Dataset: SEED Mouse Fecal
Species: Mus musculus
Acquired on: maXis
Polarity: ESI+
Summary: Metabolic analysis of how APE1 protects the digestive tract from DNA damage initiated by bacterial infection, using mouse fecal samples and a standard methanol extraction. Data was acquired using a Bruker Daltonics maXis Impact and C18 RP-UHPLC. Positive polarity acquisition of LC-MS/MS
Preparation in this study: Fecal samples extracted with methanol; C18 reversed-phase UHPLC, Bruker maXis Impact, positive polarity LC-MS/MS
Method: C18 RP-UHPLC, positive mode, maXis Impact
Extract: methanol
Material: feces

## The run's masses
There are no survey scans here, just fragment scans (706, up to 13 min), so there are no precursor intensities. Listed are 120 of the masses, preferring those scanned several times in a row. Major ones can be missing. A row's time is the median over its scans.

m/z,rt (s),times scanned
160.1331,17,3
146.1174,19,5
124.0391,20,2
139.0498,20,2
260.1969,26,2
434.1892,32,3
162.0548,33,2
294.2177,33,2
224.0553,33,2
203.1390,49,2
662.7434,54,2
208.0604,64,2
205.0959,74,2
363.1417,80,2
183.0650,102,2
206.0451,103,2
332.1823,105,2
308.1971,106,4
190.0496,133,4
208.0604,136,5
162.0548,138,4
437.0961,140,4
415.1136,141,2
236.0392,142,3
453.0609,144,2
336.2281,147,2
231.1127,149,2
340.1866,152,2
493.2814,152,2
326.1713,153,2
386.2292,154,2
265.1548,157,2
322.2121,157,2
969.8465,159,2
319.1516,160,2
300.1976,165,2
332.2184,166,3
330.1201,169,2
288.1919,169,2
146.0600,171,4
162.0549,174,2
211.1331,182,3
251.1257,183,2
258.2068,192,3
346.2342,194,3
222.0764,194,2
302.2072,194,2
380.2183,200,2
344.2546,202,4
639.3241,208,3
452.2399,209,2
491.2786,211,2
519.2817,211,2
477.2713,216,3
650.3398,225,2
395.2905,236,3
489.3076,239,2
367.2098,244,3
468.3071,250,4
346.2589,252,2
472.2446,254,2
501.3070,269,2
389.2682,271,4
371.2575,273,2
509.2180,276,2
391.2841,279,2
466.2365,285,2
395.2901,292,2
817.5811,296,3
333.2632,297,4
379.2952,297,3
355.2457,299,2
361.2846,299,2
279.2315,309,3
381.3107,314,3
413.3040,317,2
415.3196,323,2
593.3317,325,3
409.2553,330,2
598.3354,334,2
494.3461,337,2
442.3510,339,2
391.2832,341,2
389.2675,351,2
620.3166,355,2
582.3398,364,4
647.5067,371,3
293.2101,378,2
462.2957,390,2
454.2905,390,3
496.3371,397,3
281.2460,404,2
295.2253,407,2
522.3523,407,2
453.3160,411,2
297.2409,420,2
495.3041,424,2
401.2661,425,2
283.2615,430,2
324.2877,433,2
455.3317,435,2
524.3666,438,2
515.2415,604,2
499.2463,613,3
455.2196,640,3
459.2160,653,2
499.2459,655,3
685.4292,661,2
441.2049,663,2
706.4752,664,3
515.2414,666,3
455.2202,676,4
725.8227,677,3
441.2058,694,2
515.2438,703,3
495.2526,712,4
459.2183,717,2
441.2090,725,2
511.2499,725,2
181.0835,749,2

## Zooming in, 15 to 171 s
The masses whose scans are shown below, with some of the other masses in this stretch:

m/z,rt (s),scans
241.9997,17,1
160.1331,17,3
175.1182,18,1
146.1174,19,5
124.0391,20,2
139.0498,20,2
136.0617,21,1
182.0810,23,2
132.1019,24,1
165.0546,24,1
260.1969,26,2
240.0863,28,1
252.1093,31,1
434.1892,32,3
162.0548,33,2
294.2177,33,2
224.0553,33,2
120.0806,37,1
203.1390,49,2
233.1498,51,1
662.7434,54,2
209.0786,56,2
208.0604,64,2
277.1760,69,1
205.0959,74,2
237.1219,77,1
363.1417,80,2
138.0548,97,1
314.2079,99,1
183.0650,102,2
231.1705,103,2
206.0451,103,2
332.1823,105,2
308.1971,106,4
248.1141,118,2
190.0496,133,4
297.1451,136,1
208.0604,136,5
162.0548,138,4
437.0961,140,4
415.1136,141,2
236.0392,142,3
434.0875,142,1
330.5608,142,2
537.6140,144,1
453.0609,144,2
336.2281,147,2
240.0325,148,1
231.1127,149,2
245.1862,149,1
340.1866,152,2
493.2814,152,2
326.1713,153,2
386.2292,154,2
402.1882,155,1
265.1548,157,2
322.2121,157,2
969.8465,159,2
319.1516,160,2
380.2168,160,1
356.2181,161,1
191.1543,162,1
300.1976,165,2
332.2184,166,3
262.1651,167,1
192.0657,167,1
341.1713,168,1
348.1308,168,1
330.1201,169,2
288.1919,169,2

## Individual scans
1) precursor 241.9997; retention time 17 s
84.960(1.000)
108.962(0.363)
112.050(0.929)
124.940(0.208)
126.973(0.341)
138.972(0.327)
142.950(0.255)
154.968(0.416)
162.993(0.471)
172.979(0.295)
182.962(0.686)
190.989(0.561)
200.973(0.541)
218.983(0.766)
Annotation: Likely inorganic or metal-containing ion. (p = 0.80)

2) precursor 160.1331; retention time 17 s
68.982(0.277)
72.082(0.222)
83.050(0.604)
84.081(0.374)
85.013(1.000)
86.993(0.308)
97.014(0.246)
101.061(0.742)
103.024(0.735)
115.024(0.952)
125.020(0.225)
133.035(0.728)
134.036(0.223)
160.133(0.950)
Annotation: Ion formula probably C8H18NO2+. Some main peaks are unassigned, so the spectrum may be mixed.

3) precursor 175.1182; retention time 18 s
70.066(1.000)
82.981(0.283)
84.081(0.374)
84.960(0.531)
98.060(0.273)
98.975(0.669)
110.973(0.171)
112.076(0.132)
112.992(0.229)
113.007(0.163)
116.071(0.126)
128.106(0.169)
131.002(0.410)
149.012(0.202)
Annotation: Tentatively Arginine, NC(N)=NCCCC(N)C(=O)O (C6H14N4O2, [M+H]+). Some main peaks are unassigned, so the spectrum may be mixed.

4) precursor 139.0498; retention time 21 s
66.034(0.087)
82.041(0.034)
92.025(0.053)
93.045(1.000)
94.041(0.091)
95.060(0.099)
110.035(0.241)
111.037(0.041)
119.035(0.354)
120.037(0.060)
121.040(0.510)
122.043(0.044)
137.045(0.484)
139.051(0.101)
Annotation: Likely Urocanic acid, O=C(O)C=Cc1cnc[nH]1 (C6H6N2O2, [M+H]+). (p = 0.83).
Assigned peaks: m/z 121.040 C6H5N2O+ loss of H2O; m/z 95.060 C5H7N2+ loss of CO2; m/z 93.045 C5H5N2+ loss of CH2O2; m/z 66.034 C4H4N+ loss of C2H3NO2
Chance of each structure for C6H6N2O2 [M+H]+: 0.83 Urocanic acid, O=C(O)C=Cc1cnc[nH]1; 0.06 2-(1H-pyrimidin-6-ylidene)acetic acid, O=C(O)C=C1C=CN=CN1; 0.11 none of these

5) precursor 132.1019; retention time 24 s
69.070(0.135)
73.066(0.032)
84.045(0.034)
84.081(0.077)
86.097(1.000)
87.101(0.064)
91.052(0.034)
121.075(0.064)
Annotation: [M+H]+ of C6H13NO2; a weak lead is Leucine, CC(C)CC(N)C(=O)O or something close to it. (p = 0.62).
Assigned peaks: m/z 86.097 C5H12N+ loss of CH2O2; m/z 84.081 C5H10N+ loss of CH4O2; m/z 69.070 C5H9+ loss of CH5NO2

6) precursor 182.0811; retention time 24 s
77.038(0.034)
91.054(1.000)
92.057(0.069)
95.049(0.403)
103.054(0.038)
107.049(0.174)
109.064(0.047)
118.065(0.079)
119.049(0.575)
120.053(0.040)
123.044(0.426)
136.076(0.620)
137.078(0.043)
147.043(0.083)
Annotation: Tyrosine, C9H11NO3, [M+H]+, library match (level 2). SMILES NC(Cc1ccc(O)cc1)C(=O)O.
Assigned peaks: m/z 147.043 C9H7O2+ loss of H2O + NH3; m/z 136.076 C8H10NO+ tyrosine immonium; m/z 123.044 C7H7O2+ loss of C2H5NO; m/z 119.049 C8H7O+ loss of CH5NO2; m/z 118.065 C8H8N+ loss of CH2O2 + H2O; m/z 109.064 C7H9O+ (piece *Cc1ccc(O)cc1); m/z 107.049 C7H7O+ hydroxybenzyl; m/z 103.054 C8H7+ loss of CH5NO3; m/z 95.049 C6H7O+ (piece *c1ccc(O)cc1); m/z 91.054 C7H7+ benzyl/tropylium; m/z 77.038 C6H5+ phenyl

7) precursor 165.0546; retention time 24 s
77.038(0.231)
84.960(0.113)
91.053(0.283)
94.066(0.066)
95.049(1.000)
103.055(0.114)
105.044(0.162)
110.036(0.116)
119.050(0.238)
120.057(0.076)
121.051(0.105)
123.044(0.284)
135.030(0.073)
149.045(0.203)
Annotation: Appears at about the same time as scan 6, and together they fit one molecule, C9H11NO3, as [M+H]+ there and [M+H-NH3]+ here. That would make the ion C9H9O3+.
Assigned peaks: m/z 123.044 C7H7O2+ loss of C2H2O; m/z 119.050 C8H7O+ loss of CH2O2; m/z 103.055 C8H7+ loss of CH2O3; m/z 95.049 C6H7O+ loss of C3H2O2; m/z 91.053 C7H7+ loss of C2H2O3; m/z 77.038 C6H5+ loss of C3H4O3

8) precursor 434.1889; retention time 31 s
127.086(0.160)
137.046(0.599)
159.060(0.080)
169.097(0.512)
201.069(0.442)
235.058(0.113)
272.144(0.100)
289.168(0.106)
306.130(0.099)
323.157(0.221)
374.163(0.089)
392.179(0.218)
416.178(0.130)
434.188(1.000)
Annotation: C17H32N5O4S2+; most likely C17H31N5O4S2 as [M+H]+. No structure assigned. This scan alone may not settle the call. (p = 0.81).
Assigned peaks: m/z 434.188 C17H32N5O4S2+ precursor; m/z 416.178 C17H30N5O3S2+ loss of H2O; m/z 392.179 C15H30N5O3S2+ loss of C2H2O; m/z 374.163 C15H28N5O2S2+ loss of C2H4O2; m/z 323.157 C12H27N4O2S2+; m/z 306.130 C12H24N3O2S2+; m/z 272.144 C12H22N3O2S+; m/z 169.097 C8H13N2O2+; m/z 127.086 C6H11N2O+

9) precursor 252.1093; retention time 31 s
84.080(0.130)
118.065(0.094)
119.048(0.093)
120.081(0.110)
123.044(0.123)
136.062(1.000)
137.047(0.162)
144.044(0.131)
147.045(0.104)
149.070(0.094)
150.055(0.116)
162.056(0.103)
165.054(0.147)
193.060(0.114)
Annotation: C10H14N5O3+; most likely C10H13N5O3 as [M+H]+. No structure assigned. This scan alone may not settle the call. (p = 0.93).
Assigned peaks: m/z 193.060 C9H9N2O3+ loss of CH5N3; m/z 150.055 C8H8NO2+; m/z 149.070 C8H9N2O+; m/z 136.062 C5H6N5+; m/z 123.044 C7H7O2+; m/z 120.081 C8H10N+; m/z 118.065 C8H8N+; m/z 84.080 C5H10N+

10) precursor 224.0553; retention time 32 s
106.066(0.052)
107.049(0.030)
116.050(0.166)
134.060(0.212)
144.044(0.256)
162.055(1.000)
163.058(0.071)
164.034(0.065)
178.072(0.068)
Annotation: C10H10NO5+; most likely C10H9NO5 as [M+H]+. No structure assigned. This scan alone may not settle the call. (p = 0.80).
Assigned peaks: m/z 164.034 C8H6NO3+ loss of C2H4O2; m/z 162.055 C9H8NO2+ loss of CH2O3; m/z 144.044 C9H6NO+ loss of CH4O4; m/z 134.060 C8H8NO+ loss of C2H2O4; m/z 116.050 C8H6N+; m/z 106.066 C7H8N+
Chance of each structure for C10H9NO5 [M+H]+: 0.37 2,3-dihydro-3,5-dihydroxy-2-oxo-3-indoleacetic acid, O=C(O)CC1(O)C(=O)Nc2ccc(O)cc21; 0.63 none of these

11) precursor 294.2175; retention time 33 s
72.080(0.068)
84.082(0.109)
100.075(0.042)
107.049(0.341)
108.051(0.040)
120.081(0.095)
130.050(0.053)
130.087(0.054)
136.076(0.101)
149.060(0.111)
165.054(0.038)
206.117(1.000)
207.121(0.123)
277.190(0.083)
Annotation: Ion formula probably C16H28N3O2+. (p = 0.57).
Assigned peaks: m/z 277.190 C16H25N2O2+ loss of NH3; m/z 206.117 C12H16NO2+ loss of C4H12N2; m/z 149.060 C9H9O2+; m/z 136.076 C8H10NO+; m/z 130.087 C6H12NO2+; m/z 120.081 C8H10N+; m/z 107.049 C7H7O+; m/z 100.075 C5H10NO+; m/z 84.082 C5H10N+; m/z 72.080 C4H10N+
Chance of each structure for C16H27N3O2 [M+H]+: 0.14 NCCCCNCCCNC(=O)CCc1ccc(O)cc1 (in silico); 0.86 none of these

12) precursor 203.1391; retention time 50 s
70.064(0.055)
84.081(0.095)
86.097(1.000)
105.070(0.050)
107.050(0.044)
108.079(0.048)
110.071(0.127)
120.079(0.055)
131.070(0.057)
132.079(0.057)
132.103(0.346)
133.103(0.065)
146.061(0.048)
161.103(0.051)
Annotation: Composition C9H19N2O3+; not identified further. (p = 0.97). Likely class: Carboxylic acids and derivatives. This scan alone may not settle the call.
Assigned peaks: m/z 132.103 C6H14NO2+ loss of C3H5NO; m/z 132.079 C9H10N+; m/z 131.070 C6H11O3+ loss of C3H8N2; m/z 120.079 C8H10N+; m/z 108.079 C7H10N+; m/z 107.050 C7H7O+; m/z 105.070 C8H9+; m/z 86.097 C5H12N+; m/z 84.081 C5H10N+; m/z 70.064 C4H8N+
Chance of each structure for C9H18N2O3 [M+H]+: 0.11 Ala-Ile, CCC(C)C(NC(=O)C(C)N)C(=O)O; 0.06 Ala-Leu, CC(C)CC(NC(=O)C(C)N)C(=O)O; 0.83 none of these

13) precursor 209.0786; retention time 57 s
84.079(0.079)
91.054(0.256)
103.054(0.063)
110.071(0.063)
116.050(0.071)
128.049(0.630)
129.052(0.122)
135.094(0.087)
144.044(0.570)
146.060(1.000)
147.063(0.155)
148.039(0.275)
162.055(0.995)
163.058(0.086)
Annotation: Ion formula probably C11H13O4+. The call may need more than this one scan. Some main peaks are unassigned, so the spectrum may be mixed.

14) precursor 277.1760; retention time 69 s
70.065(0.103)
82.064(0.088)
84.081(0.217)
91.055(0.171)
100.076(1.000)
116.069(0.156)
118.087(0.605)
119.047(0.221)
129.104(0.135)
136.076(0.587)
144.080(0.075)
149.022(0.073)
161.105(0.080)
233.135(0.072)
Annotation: C12H25N2O5+; most likely C12H24N2O5 as [M+H]+. No structure assigned. (p = 0.92). Likely class: Carboxylic acids and derivatives. This scan alone may not settle the call.
Assigned peaks: m/z 233.135 C11H21O5+ loss of CH4N2; m/z 149.022 C8H5O3+; m/z 144.080 C10H10N+; m/z 136.076 C8H10NO+; m/z 119.047 C8H7O+; m/z 118.087 C5H12NO2+; m/z 116.069 C5H10NO2+; m/z 100.076 C5H10NO+; m/z 91.055 C7H7+; m/z 84.081 C5H10N+; m/z 82.064 C5H8N+; m/z 70.065 C4H8N+

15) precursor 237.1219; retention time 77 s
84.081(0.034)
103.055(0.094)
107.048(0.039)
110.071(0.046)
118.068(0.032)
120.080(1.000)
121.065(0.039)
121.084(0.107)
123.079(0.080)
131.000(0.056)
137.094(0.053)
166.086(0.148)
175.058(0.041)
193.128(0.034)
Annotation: [M+H]+ of C12H16N2O3; a weak lead is Ala-phe, CC(N)C(=O)NC(Cc1ccccc1)C(=O)O or something close to it. (p = 0.69).
Assigned peaks: m/z 166.086 C9H12NO2+ loss of C3H5NO; m/z 137.094 C9H13O+; m/z 123.079 C8H11O+; m/z 120.080 C8H10N+; m/z 103.055 C8H7+

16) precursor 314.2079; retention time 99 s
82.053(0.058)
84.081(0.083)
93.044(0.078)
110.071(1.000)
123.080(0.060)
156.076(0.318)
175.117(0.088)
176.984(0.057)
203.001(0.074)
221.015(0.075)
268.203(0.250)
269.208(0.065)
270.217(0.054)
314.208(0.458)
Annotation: Composition C15H28N3O4+; not identified further. This scan alone may not settle the call. (p = 0.97).
Assigned peaks: m/z 314.208 C15H28N3O4+ precursor; m/z 270.217 C14H28N3O2+ loss of CO2; m/z 268.203 C14H26N3O2+ loss of CH2O2; m/z 156.076 C6H10N3O2+; m/z 123.080 C8H11O+; m/z 110.071 C5H8N3+; m/z 93.044 C5H5N2+; m/z 84.081 C5H10N+

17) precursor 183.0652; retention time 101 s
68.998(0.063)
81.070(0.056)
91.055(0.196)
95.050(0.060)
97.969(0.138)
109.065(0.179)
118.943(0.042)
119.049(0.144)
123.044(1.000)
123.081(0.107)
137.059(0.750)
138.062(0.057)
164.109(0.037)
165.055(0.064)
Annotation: C9H11O4+; most likely C9H10O4 as [M+H]+. No structure assigned. (p = 1.00).
Assigned peaks: m/z 165.055 C9H9O3+ loss of H2O; m/z 137.059 C8H9O2+ loss of CH2O2; m/z 123.044 C7H7O2+ loss of C2H4O2; m/z 119.049 C8H7O+ loss of CH2O2 + H2O; m/z 109.065 C7H9O+ loss of C2H2O3; m/z 95.050 C6H7O+ loss of C3H4O3; m/z 91.055 C7H7+ loss of C2H4O4; m/z 81.070 C6H9+; m/z 68.998 C3HO2+
Chance of each structure for C9H10O4 [M+H]+: 0.29 3,5-Dihydroxyphenylpropionoic acid, O=C(O)CCc1cc(O)cc(O)c1; 0.03 O=C(O)CCC1=CC(=O)C(O)C=C1 (in silico); 0.03 Hydroxyphenyllactic acid, O=C(O)C(O)Cc1ccc(O)cc1; 0.65 none of these

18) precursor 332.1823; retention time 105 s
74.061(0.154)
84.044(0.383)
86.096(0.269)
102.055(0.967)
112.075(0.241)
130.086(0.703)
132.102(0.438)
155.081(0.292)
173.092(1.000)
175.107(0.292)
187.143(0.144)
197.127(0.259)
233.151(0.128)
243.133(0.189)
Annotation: C14H26N3O6+; most likely C14H25N3O6 as [M+H]+. No structure assigned. (p = 0.85).
Assigned peaks: m/z 243.133 C11H19N2O4+ loss of C3H7NO2; m/z 197.127 C10H17N2O2+; m/z 187.143 C9H19N2O2+; m/z 175.107 C7H15N2O3+; m/z 173.092 C7H13N2O3+; m/z 155.081 C7H11N2O2+; m/z 132.102 C6H14NO2+; m/z 130.086 C6H12NO2+; m/z 112.075 C6H10NO+; m/z 102.055 C4H8NO2+; m/z 86.096 C5H12N+; m/z 84.044 C4H6NO+; m/z 74.061 C3H8NO+

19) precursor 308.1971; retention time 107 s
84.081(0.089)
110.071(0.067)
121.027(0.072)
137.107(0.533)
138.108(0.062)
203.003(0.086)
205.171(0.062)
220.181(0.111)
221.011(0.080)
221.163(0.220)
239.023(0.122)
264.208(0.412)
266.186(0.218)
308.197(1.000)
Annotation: C16H26N3O3+; most likely C16H25N3O3 as [M+H]+. No structure assigned. This scan alone may not settle the call. (p = 0.76).
Assigned peaks: m/z 308.197 C16H26N3O3+ precursor; m/z 266.186 C14H24N3O2+ loss of C2H2O; m/z 264.208 C15H26N3O+ loss of CO2; m/z 221.163 C13H21N2O+ loss of C3H5NO2; m/z 220.181 C13H22N3+ loss of C3H4O3; m/z 205.171 C13H21N2+; m/z 137.107 C8H13N2+; m/z 121.027 C7H5O2+; m/z 110.071 C5H8N3+; m/z 84.081 C5H10N+

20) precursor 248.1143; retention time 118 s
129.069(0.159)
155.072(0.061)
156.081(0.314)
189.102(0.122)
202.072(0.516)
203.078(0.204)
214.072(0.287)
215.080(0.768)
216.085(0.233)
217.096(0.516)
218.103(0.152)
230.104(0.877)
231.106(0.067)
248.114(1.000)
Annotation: C11H14N5O2+; most likely C11H13N5O2 as [M+H]+. No structure assigned. This scan alone may not settle the call. (p = 0.74).
Assigned peaks: m/z 248.114 C11H14N5O2+ precursor; m/z 230.104 C11H12N5O+ loss of H2O; m/z 218.103 C10H12N5O+ loss of CH2O; m/z 214.072 C10H8N5O+; m/z 202.072 C9H8N5O+ loss of C2H6O
Chance of each structure for C11H13N5O2 [M+H]+: 0.10 CC(CO)c1cn2c3nc[nH]c3c(=O)n(C)c2n1 (in silico); 0.90 none of these

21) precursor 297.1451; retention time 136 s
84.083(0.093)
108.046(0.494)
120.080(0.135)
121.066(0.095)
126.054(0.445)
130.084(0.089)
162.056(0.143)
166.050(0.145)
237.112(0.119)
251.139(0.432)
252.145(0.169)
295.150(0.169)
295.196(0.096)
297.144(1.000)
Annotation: C14H21N2O5+; most likely C14H20N2O5 as [M+H]+. No structure assigned. (p = 0.87). Likely class: Carboxylic acids and derivatives. This scan alone may not settle the call.
Assigned peaks: m/z 297.144 C14H21N2O5+ precursor; m/z 251.139 C13H19N2O3+ loss of CH2O2; m/z 237.112 C13H17O4+ loss of CH4N2O; m/z 166.050 C8H8NO3+; m/z 162.056 C9H8NO2+; m/z 126.054 C6H8NO2+; m/z 121.066 C8H9O+; m/z 120.080 C8H10N+; m/z 108.046 C6H6NO+

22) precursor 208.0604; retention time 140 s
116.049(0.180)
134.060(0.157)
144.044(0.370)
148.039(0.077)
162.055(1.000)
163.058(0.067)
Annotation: Composition C10H10NO4+; not identified further. (p = 0.98). Likely class: Indoles and derivatives. This scan alone may not settle the call.
Assigned peaks: m/z 162.055 C9H8NO2+ loss of CH2O2; m/z 148.039 C8H6NO2+ loss of C2H4O2; m/z 144.044 C9H6NO+ loss of CH2O2 + H2O; m/z 134.060 C8H8NO+ loss of C2H2O3; m/z 116.049 C8H6N+ loss of C2H4O4

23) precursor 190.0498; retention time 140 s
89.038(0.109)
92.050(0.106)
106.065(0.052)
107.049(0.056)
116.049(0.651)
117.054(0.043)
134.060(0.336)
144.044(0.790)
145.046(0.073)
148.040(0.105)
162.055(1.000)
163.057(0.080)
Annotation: Likely metal adduct ion. (p = 0.68)

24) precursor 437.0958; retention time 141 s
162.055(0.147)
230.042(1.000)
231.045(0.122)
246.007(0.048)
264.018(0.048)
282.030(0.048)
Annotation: Ion formula probably C20H18N2NaO8+. (p = 0.87).
Assigned peaks: m/z 162.055 C9H8NO2+

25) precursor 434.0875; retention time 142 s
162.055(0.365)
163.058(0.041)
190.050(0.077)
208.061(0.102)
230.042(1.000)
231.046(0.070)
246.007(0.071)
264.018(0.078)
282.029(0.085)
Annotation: Ranked ion formulas (unconfirmed): C20H20NO8S+ 0.16.

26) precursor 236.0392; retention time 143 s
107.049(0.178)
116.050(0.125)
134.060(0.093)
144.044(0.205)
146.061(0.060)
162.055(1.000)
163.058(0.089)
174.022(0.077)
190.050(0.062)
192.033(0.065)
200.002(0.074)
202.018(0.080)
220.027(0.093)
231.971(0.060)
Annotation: Ranked ion formulas (unconfirmed): C11H10NO3S+ 0.16.

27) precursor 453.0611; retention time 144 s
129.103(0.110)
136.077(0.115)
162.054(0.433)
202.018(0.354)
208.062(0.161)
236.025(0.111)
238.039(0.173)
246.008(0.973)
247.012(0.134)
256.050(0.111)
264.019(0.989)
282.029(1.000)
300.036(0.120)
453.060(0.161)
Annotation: Ranked ion formulas (unconfirmed): C14H17N2O15+ 0.09; C15H21N2O10S2+ 0.09.

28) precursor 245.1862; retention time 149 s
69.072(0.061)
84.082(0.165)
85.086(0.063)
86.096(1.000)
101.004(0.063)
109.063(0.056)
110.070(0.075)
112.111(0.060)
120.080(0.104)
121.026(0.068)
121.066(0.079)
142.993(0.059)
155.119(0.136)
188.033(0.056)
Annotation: C12H25N2O3+; most likely C12H24N2O3 as [M+H]+. No structure assigned. (p = 0.78).
Assigned peaks: m/z 155.119 C8H15N2O+ loss of C4H10O2; m/z 121.066 C8H9O+; m/z 120.080 C8H10N+; m/z 112.111 C7H14N+; m/z 109.063 C7H9O+; m/z 86.096 C5H12N+; m/z 84.082 C5H10N+

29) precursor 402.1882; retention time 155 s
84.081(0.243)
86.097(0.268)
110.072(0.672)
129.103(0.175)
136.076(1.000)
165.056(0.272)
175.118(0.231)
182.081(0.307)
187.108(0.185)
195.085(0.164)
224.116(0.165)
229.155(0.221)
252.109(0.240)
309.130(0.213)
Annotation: Fragments with one fitting formula: 86.097 C5H12N+, 84.081 C5H10N+. Possible markers: 86.097 (leucine or isoleucine immonium), 84.081 (lysine or pipecolate immonium).

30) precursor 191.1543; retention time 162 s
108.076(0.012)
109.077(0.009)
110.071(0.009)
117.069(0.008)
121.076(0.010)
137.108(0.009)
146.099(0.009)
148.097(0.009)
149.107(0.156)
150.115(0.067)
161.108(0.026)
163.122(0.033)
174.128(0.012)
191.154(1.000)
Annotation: Composition C12H19N2+; not identified further. (p = 0.99).
Assigned peaks: m/z 191.154 C12H19N2+ precursor; m/z 174.128 C12H16N+ loss of NH3; m/z 163.122 C10H15N2+ loss of C2H4; m/z 161.108 C10H13N2+ loss of C2H6; m/z 149.107 C9H13N2+ loss of C3H6; m/z 137.108 C8H13N2+ loss of C4H6; m/z 121.076 C7H9N2+ loss of C5H10; m/z 117.069 C9H9+ loss of C3H10N2; m/z 109.077 C6H9N2+ loss of C6H10

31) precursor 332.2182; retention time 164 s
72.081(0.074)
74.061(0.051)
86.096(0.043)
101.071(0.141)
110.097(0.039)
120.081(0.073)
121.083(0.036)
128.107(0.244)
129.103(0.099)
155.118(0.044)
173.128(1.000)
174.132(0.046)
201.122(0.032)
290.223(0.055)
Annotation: C15H30N3O5+; most likely C15H29N3O5 as [M+H]+. No structure assigned. (p = 0.99).
Assigned peaks: m/z 173.128 C8H17N2O2+; m/z 155.118 C8H15N2O+; m/z 129.103 C6H13N2O+; m/z 128.107 C7H14NO+; m/z 120.081 C8H10N+; m/z 101.071 C4H9N2O+; m/z 86.096 C5H12N+; m/z 74.061 C3H8NO+; m/z 72.081 C4H10N+
Chance of each structure for C15H29N3O5 [M+H]+: 0.19 Thr-Val-Ile, CCC(C)C(NC(=O)C(NC(=O)C(N)C(C)O)C(C)C)C(=O)O; 0.17 Thr-Val-Leu, CC(C)CC(NC(=O)C(NC(=O)C(N)C(C)O)C(C)C)C(=O)O; 0.64 none of these

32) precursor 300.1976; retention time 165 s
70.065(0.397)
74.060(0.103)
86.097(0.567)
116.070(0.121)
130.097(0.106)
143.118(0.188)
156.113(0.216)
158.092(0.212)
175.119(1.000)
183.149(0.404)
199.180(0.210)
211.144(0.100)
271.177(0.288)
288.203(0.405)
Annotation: Ion formula probably C12H30NO7+. The call may need more than this one scan.

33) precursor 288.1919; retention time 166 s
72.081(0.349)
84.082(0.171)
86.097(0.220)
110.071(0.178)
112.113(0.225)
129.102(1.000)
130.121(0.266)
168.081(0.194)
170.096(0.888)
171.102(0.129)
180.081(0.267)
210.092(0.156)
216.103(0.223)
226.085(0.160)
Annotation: C13H26N3O4+; most likely C13H25N3O4 as [M+H]+. No structure assigned. This scan alone may not settle the call. (p = 0.81).
Assigned peaks: m/z 170.096 C12H12N+; m/z 130.121 C7H16NO+; m/z 129.102 C6H13N2O+; m/z 112.113 C7H14N+; m/z 110.071 C5H8N3+; m/z 86.097 C5H12N+; m/z 84.082 C5H10N+; m/z 72.081 C4H10N+
Chance of each structure for C13H25N3O4 [M+H]+: 0.07 Val-Gly-Ile, CCC(C)C(NC(=O)CNC(=O)C(N)C(C)C)C(=O)O; 0.04 Val-Gly-Leu, CC(C)CC(NC(=O)CNC(=O)C(N)C(C)C)C(=O)O; 0.89 none of these

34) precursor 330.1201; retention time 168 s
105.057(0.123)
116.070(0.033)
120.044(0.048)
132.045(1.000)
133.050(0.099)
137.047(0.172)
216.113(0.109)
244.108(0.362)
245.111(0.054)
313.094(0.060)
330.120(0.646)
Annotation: Ion formula probably C15H16N5O4+. This scan alone may not settle the call. (p = 0.70).
Assigned peaks: m/z 330.120 C15H16N5O4+ precursor; m/z 313.094 C15H13N4O4+ loss of NH3; m/z 244.108 C13H14N3O2+ loss of C2H2N2O2; m/z 216.113 C12H14N3O+; m/z 132.045 C8H6NO+; m/z 120.044 C7H6NO+

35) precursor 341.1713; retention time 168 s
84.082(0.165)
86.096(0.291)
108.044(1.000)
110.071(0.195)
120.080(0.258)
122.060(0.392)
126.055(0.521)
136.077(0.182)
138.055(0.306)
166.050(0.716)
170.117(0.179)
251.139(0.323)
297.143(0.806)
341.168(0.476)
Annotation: Ranked ion formulas (unconfirmed): C16H25N2O6+ 0.10. Fragments with one fitting formula: 86.096 C5H12N+, 84.082 C5H10N+. Possible markers: 86.096 (leucine or isoleucine immonium), 84.082 (lysine or pipecolate immonium).

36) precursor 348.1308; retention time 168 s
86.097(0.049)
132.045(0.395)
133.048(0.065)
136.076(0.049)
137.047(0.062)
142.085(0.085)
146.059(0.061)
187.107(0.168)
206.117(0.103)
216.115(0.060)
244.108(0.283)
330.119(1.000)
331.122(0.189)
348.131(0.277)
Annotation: Ranked ion formulas (unconfirmed): C20H18N3O3+ 0.17; C18H19N3NaO3+ 0.14. Mass differences fit H2O to 330.119.

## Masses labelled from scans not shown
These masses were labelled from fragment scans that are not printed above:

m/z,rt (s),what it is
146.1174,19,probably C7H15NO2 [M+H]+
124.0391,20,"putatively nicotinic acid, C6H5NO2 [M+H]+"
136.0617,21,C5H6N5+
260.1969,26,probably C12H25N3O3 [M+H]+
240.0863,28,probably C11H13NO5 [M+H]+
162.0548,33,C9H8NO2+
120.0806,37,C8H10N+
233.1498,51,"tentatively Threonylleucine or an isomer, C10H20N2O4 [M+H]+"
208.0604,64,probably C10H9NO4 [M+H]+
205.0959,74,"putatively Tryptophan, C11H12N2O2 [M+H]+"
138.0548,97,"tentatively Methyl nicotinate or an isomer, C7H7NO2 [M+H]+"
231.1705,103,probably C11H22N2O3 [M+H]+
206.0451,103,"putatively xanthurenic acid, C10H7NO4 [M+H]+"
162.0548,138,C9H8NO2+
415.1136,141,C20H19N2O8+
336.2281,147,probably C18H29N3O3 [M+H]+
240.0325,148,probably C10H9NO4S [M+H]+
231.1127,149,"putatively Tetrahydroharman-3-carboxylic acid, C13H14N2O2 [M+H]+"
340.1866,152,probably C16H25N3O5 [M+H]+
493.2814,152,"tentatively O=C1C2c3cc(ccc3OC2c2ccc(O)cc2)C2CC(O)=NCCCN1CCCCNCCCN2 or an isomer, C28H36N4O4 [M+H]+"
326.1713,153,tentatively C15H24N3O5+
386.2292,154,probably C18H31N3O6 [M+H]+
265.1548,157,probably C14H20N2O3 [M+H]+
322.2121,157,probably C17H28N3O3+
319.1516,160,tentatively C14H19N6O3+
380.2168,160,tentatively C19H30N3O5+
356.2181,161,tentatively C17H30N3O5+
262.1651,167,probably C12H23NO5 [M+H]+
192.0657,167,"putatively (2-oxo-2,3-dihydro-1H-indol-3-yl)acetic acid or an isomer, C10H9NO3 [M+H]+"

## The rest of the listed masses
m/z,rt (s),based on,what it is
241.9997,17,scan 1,probably an inorganic or metal-containing ion
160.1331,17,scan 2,tentatively C8H18NO2+ (the spectrum may be mixed)
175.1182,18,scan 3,"tentatively Arginine, C6H14N4O2 [M+H]+ (the spectrum may be mixed)"
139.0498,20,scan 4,"likely Urocanic acid, C6H6N2O2 [M+H]+"
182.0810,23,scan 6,"putatively Tyrosine, C9H11NO3 [M+H]+"
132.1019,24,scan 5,"tentatively Leucine or an isomer, C6H13NO2 [M+H]+"
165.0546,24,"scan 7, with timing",probably [M+H-NH3]+ of the molecule that gives 182.0810 (putatively Tyrosine)
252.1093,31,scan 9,probably C10H13N5O3 [M+H]+
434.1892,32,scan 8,probably C17H31N5O4S2 [M+H]+
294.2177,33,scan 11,tentatively C16H28N3O2+
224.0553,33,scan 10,probably C10H9NO5 [M+H]+
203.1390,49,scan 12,probably C9H19N2O3+
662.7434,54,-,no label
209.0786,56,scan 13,tentatively C11H13O4+ (the spectrum may be mixed)
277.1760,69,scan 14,probably C12H24N2O5 [M+H]+
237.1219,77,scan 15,"tentatively Ala-phe or an isomer, C12H16N2O3 [M+H]+"
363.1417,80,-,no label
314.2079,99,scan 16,probably C15H28N3O4+
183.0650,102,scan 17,probably C9H10O4 [M+H]+
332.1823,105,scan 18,probably C14H25N3O6 [M+H]+
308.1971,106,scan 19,probably C16H25N3O3 [M+H]+
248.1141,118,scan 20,probably C11H13N5O2 [M+H]+
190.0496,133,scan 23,probably a metal adduct ion
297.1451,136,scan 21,probably C14H20N2O5 [M+H]+
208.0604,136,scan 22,probably C10H10NO4+
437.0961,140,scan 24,tentatively C20H18N2NaO8+
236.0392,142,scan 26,no label
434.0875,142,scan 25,no label
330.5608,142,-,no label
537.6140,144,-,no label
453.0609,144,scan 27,no label
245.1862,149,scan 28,probably C12H24N2O3 [M+H]+
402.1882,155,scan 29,no label
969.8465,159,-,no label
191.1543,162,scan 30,C12H19N2+
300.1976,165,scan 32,tentatively C12H30NO7+
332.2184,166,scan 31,probably C15H29N3O5 [M+H]+
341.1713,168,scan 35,no label
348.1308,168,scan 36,no label
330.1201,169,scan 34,tentatively C15H16N5O4+
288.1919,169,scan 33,probably C13H25N3O4 [M+H]+

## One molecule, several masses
- At 23 s, 2 masses probably come from one molecule, putatively Tyrosine (C9H11NO3): 182.0810 [M+H]+ and 165.0546 [M+H-NH3]+.